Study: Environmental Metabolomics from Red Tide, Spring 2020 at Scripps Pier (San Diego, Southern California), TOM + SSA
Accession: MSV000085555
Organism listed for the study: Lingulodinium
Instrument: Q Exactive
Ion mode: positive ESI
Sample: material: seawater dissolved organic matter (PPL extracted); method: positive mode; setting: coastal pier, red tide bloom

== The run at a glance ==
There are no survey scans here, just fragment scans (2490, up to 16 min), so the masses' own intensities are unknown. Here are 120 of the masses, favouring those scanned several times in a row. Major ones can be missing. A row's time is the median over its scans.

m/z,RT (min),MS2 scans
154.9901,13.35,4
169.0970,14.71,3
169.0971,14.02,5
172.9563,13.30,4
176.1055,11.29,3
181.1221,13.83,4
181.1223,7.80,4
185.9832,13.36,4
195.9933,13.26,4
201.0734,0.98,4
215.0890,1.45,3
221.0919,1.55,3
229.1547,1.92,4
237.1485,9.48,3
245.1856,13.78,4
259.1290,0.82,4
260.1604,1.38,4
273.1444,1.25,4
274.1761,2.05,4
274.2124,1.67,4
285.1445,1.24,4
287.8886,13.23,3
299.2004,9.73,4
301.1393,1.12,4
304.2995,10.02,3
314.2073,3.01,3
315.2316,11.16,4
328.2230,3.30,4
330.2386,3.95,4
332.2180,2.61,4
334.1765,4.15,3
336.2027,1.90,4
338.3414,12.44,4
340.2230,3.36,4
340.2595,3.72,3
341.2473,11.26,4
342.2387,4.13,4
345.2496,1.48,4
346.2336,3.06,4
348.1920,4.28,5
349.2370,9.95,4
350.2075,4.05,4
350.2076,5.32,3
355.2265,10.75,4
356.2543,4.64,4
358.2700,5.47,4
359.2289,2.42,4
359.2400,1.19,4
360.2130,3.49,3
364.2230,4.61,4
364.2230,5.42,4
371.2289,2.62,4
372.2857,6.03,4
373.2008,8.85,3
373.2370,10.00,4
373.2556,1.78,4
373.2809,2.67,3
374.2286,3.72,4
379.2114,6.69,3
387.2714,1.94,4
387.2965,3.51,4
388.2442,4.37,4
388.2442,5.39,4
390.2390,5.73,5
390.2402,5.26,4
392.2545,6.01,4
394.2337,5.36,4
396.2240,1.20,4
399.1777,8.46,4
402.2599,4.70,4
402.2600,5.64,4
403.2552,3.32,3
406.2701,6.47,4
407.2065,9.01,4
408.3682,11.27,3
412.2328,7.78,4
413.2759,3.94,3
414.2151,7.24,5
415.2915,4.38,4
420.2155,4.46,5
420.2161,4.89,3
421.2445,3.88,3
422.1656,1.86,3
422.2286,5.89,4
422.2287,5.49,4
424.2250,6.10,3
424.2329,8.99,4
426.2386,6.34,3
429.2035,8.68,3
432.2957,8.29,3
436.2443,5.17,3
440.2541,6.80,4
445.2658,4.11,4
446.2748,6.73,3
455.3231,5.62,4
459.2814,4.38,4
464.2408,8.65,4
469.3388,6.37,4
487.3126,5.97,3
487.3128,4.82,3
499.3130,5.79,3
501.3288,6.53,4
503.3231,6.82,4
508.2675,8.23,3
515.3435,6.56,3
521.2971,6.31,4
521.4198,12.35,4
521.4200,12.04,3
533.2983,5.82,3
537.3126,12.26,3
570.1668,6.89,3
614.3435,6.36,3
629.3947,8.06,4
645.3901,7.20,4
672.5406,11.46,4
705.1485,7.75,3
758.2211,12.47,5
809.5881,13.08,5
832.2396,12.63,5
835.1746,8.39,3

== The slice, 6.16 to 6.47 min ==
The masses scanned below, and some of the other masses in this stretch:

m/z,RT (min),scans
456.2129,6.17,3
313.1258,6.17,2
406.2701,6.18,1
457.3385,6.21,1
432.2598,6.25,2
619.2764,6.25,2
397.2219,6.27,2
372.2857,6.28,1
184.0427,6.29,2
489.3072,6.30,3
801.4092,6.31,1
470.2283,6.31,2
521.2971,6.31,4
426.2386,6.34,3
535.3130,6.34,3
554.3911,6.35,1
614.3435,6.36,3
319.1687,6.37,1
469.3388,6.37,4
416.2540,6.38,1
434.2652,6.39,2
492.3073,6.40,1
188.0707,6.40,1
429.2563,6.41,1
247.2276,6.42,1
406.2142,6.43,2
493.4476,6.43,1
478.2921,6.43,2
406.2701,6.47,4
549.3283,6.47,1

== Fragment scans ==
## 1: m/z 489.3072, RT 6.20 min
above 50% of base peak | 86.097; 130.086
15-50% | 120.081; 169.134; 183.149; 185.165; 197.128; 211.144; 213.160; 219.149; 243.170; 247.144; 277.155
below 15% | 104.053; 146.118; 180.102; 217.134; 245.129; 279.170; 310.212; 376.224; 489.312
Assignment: Ion C26H41N4O5+, likely [M+H]+ of C26H40N4O5; structure open. This scan alone may not settle the call.

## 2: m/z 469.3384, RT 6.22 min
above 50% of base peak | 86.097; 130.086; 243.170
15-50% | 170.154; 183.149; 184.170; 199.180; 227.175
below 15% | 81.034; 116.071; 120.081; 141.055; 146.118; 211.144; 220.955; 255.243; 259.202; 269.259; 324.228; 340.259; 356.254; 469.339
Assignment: Ion C24H45N4O5+, likely [M+H]+ of C24H44N4O5; structure open.

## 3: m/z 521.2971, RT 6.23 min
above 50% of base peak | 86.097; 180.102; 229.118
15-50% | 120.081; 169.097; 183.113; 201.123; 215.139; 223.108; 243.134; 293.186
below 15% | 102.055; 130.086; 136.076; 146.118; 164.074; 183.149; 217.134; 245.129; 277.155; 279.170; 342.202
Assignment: Ion C26H41N4O7+, likely [M+H]+ of C26H40N4O7; structure open.

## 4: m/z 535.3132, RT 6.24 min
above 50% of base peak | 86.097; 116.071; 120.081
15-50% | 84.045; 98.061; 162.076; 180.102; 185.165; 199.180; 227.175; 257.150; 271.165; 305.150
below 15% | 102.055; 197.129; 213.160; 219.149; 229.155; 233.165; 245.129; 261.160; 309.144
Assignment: Ion C27H43N4O7+, likely [M+H]+ of C27H42N4O7; structure open. This scan alone may not settle the call.

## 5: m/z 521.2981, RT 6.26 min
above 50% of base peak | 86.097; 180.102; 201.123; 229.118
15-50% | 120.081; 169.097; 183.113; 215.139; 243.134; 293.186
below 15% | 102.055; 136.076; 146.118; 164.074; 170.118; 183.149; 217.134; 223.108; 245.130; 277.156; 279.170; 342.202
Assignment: Ion C26H41N4O7+, likely [M+H]+ of C26H40N4O7; structure open.

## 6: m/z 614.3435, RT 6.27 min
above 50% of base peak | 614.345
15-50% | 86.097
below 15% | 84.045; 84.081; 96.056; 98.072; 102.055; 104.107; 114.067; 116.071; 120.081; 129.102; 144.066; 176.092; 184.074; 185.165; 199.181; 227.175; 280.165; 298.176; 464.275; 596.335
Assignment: Neutral losses: H2O to 596.335. Low-mass fragments fit 116.071 C5H10NO2+, 114.067 C4H8N3O+, 104.107 C5H14NO+, 96.056 C4H6N3+, 86.097 C5H12N+. Possible markers: 104.107 (choline). Tentative formulas, best first: C33H48N3O8+ 0.73. If right, neutral C33H47N3O8, [M+H]+.

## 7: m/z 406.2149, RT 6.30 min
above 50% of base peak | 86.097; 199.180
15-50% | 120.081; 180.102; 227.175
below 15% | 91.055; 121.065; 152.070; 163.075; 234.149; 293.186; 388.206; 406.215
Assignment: Best ion formula, uncertain: C21H32N3O3S+. Another ion of the same compound would help confirm this.

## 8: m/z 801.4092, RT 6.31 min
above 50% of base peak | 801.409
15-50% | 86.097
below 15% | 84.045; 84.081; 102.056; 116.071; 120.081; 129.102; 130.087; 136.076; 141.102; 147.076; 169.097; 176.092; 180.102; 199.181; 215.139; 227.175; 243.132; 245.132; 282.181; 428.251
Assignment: Low-mass fragments fit 169.097 C8H13N2O2+, 116.071 C5H10NO2+, 102.056 C4H8NO2+, 86.097 C5H12N+, 84.045 C4H6NO+. Possible markers: 84.045 (glutamate or glutamine fragment).

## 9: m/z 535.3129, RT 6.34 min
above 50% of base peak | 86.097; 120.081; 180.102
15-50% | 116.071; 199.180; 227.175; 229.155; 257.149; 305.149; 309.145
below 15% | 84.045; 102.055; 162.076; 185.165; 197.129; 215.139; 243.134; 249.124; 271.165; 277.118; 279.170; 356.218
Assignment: Ion C27H43N4O7+, likely [M+H]+ of C27H42N4O7; structure open.

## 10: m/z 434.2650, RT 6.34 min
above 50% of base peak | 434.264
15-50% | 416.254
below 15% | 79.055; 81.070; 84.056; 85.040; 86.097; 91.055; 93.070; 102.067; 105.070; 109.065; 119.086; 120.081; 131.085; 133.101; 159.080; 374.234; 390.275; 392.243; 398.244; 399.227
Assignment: Ion C23H36N3O5+, likely [M+H]+ of C23H35N3O5; structure open.

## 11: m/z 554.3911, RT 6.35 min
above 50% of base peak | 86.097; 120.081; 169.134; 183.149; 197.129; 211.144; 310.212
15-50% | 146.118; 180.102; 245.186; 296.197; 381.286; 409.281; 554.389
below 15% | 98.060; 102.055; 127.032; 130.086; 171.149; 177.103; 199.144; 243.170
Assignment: Ion C28H52N5O6+, likely [M+H]+ of C28H51N5O6; structure open.

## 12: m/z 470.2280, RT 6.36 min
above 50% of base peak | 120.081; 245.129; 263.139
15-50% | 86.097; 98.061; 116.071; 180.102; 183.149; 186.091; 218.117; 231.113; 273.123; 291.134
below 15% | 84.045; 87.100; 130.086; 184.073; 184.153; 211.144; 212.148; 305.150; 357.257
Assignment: Ion C25H32N3O6+, likely [M+H]+ of C25H31N3O6; structure open.
Chance of each structure for C25H31N3O6 [M+H]+:
COC(=O)CCC(N)C(=O)NC(Cc1ccccc1)C(=O)NC(Cc1ccccc1)C(=O)OC (in silico) (0.12)
not listed (0.88)

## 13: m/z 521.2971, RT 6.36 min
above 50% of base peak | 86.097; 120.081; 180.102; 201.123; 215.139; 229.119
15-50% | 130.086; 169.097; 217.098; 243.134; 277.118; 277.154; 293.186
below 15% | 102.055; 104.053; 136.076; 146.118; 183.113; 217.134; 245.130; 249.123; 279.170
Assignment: Ion C26H41N4O7+, likely [M+H]+ of C26H40N4O7; structure open.

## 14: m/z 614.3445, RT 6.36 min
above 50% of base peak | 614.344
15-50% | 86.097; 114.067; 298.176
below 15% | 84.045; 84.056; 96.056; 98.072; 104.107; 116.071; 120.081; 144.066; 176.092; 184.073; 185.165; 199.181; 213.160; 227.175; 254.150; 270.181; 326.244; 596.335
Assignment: Neutral losses: H2O to 596.335. Low-mass fragments fit 114.067 C4H8N3O+, 104.107 C5H14NO+, 96.056 C4H6N3+, 86.097 C5H12N+, 84.056 C3H6N3+. Possible markers: 104.107 (choline). Tentative formulas, best first: C34H44N7O4+ 0.10.

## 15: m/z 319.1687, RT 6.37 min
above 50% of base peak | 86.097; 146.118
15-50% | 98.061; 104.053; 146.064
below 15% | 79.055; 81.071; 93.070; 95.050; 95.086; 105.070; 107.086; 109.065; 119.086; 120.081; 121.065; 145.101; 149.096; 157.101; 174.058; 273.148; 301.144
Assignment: Ion C14H27N2O4S+, likely [M+H]+ of C14H26N2O4S; structure open.
Chance of each structure for C14H26N2O4S [M+H]+:
COC(=O)C(CC(C)C)NC(=O)C(CCSC)NC(C)=O (in silico) (0.20)
not listed (0.80)

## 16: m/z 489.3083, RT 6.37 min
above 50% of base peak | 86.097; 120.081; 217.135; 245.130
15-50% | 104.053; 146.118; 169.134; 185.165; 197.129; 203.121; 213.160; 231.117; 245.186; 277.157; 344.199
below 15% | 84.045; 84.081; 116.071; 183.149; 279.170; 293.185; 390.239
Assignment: Best ion formula, uncertain: C26H41N4O5+.

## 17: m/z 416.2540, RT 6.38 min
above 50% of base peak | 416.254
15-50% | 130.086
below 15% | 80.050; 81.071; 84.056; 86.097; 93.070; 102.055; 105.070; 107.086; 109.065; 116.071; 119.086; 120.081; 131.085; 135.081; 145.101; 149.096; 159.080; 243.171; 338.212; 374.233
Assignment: The ion is C23H34N3O4+.

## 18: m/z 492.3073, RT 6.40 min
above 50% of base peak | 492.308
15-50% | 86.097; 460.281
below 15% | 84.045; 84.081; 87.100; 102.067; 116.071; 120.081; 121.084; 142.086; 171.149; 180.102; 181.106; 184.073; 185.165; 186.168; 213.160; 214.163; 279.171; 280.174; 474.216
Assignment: Low-mass fragments fit 142.086 C7H12NO2+, 102.067 C3H8N3O+, 86.097 C5H12N+, 84.081 C5H10N+, 84.045 C4H6NO+.

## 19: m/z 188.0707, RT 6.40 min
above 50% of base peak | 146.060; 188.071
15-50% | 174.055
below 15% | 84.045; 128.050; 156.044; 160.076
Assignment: The ion is C11H10NO2+.

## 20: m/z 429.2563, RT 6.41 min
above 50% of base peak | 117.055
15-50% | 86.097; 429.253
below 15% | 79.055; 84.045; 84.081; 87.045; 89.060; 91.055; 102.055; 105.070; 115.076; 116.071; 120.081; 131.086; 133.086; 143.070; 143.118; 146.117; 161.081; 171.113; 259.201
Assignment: Low-mass fragments fit 146.117 C7H16NO2+, 143.118 C7H15N2O+, 117.055 C5H9O3+, 89.060 C4H9O2+, 86.097 C5H12N+. Possible markers: 86.097 (leucine or isoleucine immonium).

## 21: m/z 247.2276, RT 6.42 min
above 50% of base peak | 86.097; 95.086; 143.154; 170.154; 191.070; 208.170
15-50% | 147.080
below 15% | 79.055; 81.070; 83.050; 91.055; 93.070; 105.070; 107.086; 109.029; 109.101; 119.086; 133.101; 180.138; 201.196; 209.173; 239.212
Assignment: No confident match or formula.

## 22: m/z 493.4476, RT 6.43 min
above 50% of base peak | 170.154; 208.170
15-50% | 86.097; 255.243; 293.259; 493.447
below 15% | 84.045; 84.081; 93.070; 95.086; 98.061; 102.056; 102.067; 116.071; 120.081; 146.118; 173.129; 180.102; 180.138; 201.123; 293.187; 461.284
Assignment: Low-mass fragments fit 173.129 C8H17N2O2+, 170.154 C10H20NO+, 95.086 C7H11+, 86.097 C5H12N+. Tentative formulas, best first: C29H57N4O2+ 0.35.

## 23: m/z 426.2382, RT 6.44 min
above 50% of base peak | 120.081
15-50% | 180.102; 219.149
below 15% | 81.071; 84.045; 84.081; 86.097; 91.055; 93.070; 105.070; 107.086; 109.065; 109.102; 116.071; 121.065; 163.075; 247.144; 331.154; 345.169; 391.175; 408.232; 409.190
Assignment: Ion C24H32N3O4+, likely [M+H]+ of C24H31N3O4; structure open.
Chance of each structure for C24H31N3O4 [M+H]+:
COC(=O)C(Cc1ccccc1)NC(=O)C(NC(=O)C(N)Cc1ccccc1)C(C)C (in silico) (0.15)
not listed (0.85)

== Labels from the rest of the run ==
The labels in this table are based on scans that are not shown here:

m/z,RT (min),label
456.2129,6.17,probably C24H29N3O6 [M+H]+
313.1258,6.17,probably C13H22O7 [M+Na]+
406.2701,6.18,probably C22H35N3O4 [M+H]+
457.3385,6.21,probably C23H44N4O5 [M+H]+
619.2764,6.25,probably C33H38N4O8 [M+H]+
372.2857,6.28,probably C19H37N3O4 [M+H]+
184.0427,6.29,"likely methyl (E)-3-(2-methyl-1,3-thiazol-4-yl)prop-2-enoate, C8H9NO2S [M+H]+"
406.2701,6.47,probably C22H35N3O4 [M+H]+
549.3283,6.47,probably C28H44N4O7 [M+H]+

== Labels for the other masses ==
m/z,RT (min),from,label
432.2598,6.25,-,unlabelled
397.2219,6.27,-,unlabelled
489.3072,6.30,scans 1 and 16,probably C26H40N4O5 [M+H]+
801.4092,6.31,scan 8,unlabelled
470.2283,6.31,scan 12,probably C25H31N3O6 [M+H]+
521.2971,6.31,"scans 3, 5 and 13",probably C26H40N4O7 [M+H]+
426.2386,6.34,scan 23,probably C24H31N3O4 [M+H]+
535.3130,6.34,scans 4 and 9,probably C27H42N4O7 [M+H]+
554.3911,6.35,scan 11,probably C28H51N5O6 [M+H]+
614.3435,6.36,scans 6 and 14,unlabelled
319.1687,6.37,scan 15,probably C14H26N2O4S [M+H]+
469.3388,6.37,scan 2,probably C24H44N4O5 [M+H]+
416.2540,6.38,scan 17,C23H34N3O4+
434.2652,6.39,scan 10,probably C23H35N3O5 [M+H]+
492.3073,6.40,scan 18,unlabelled
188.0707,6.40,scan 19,C11H10NO2+
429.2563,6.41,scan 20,unlabelled
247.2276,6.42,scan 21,unlabelled
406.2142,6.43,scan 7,tentatively C21H32N3O3S+
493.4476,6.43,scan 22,unlabelled
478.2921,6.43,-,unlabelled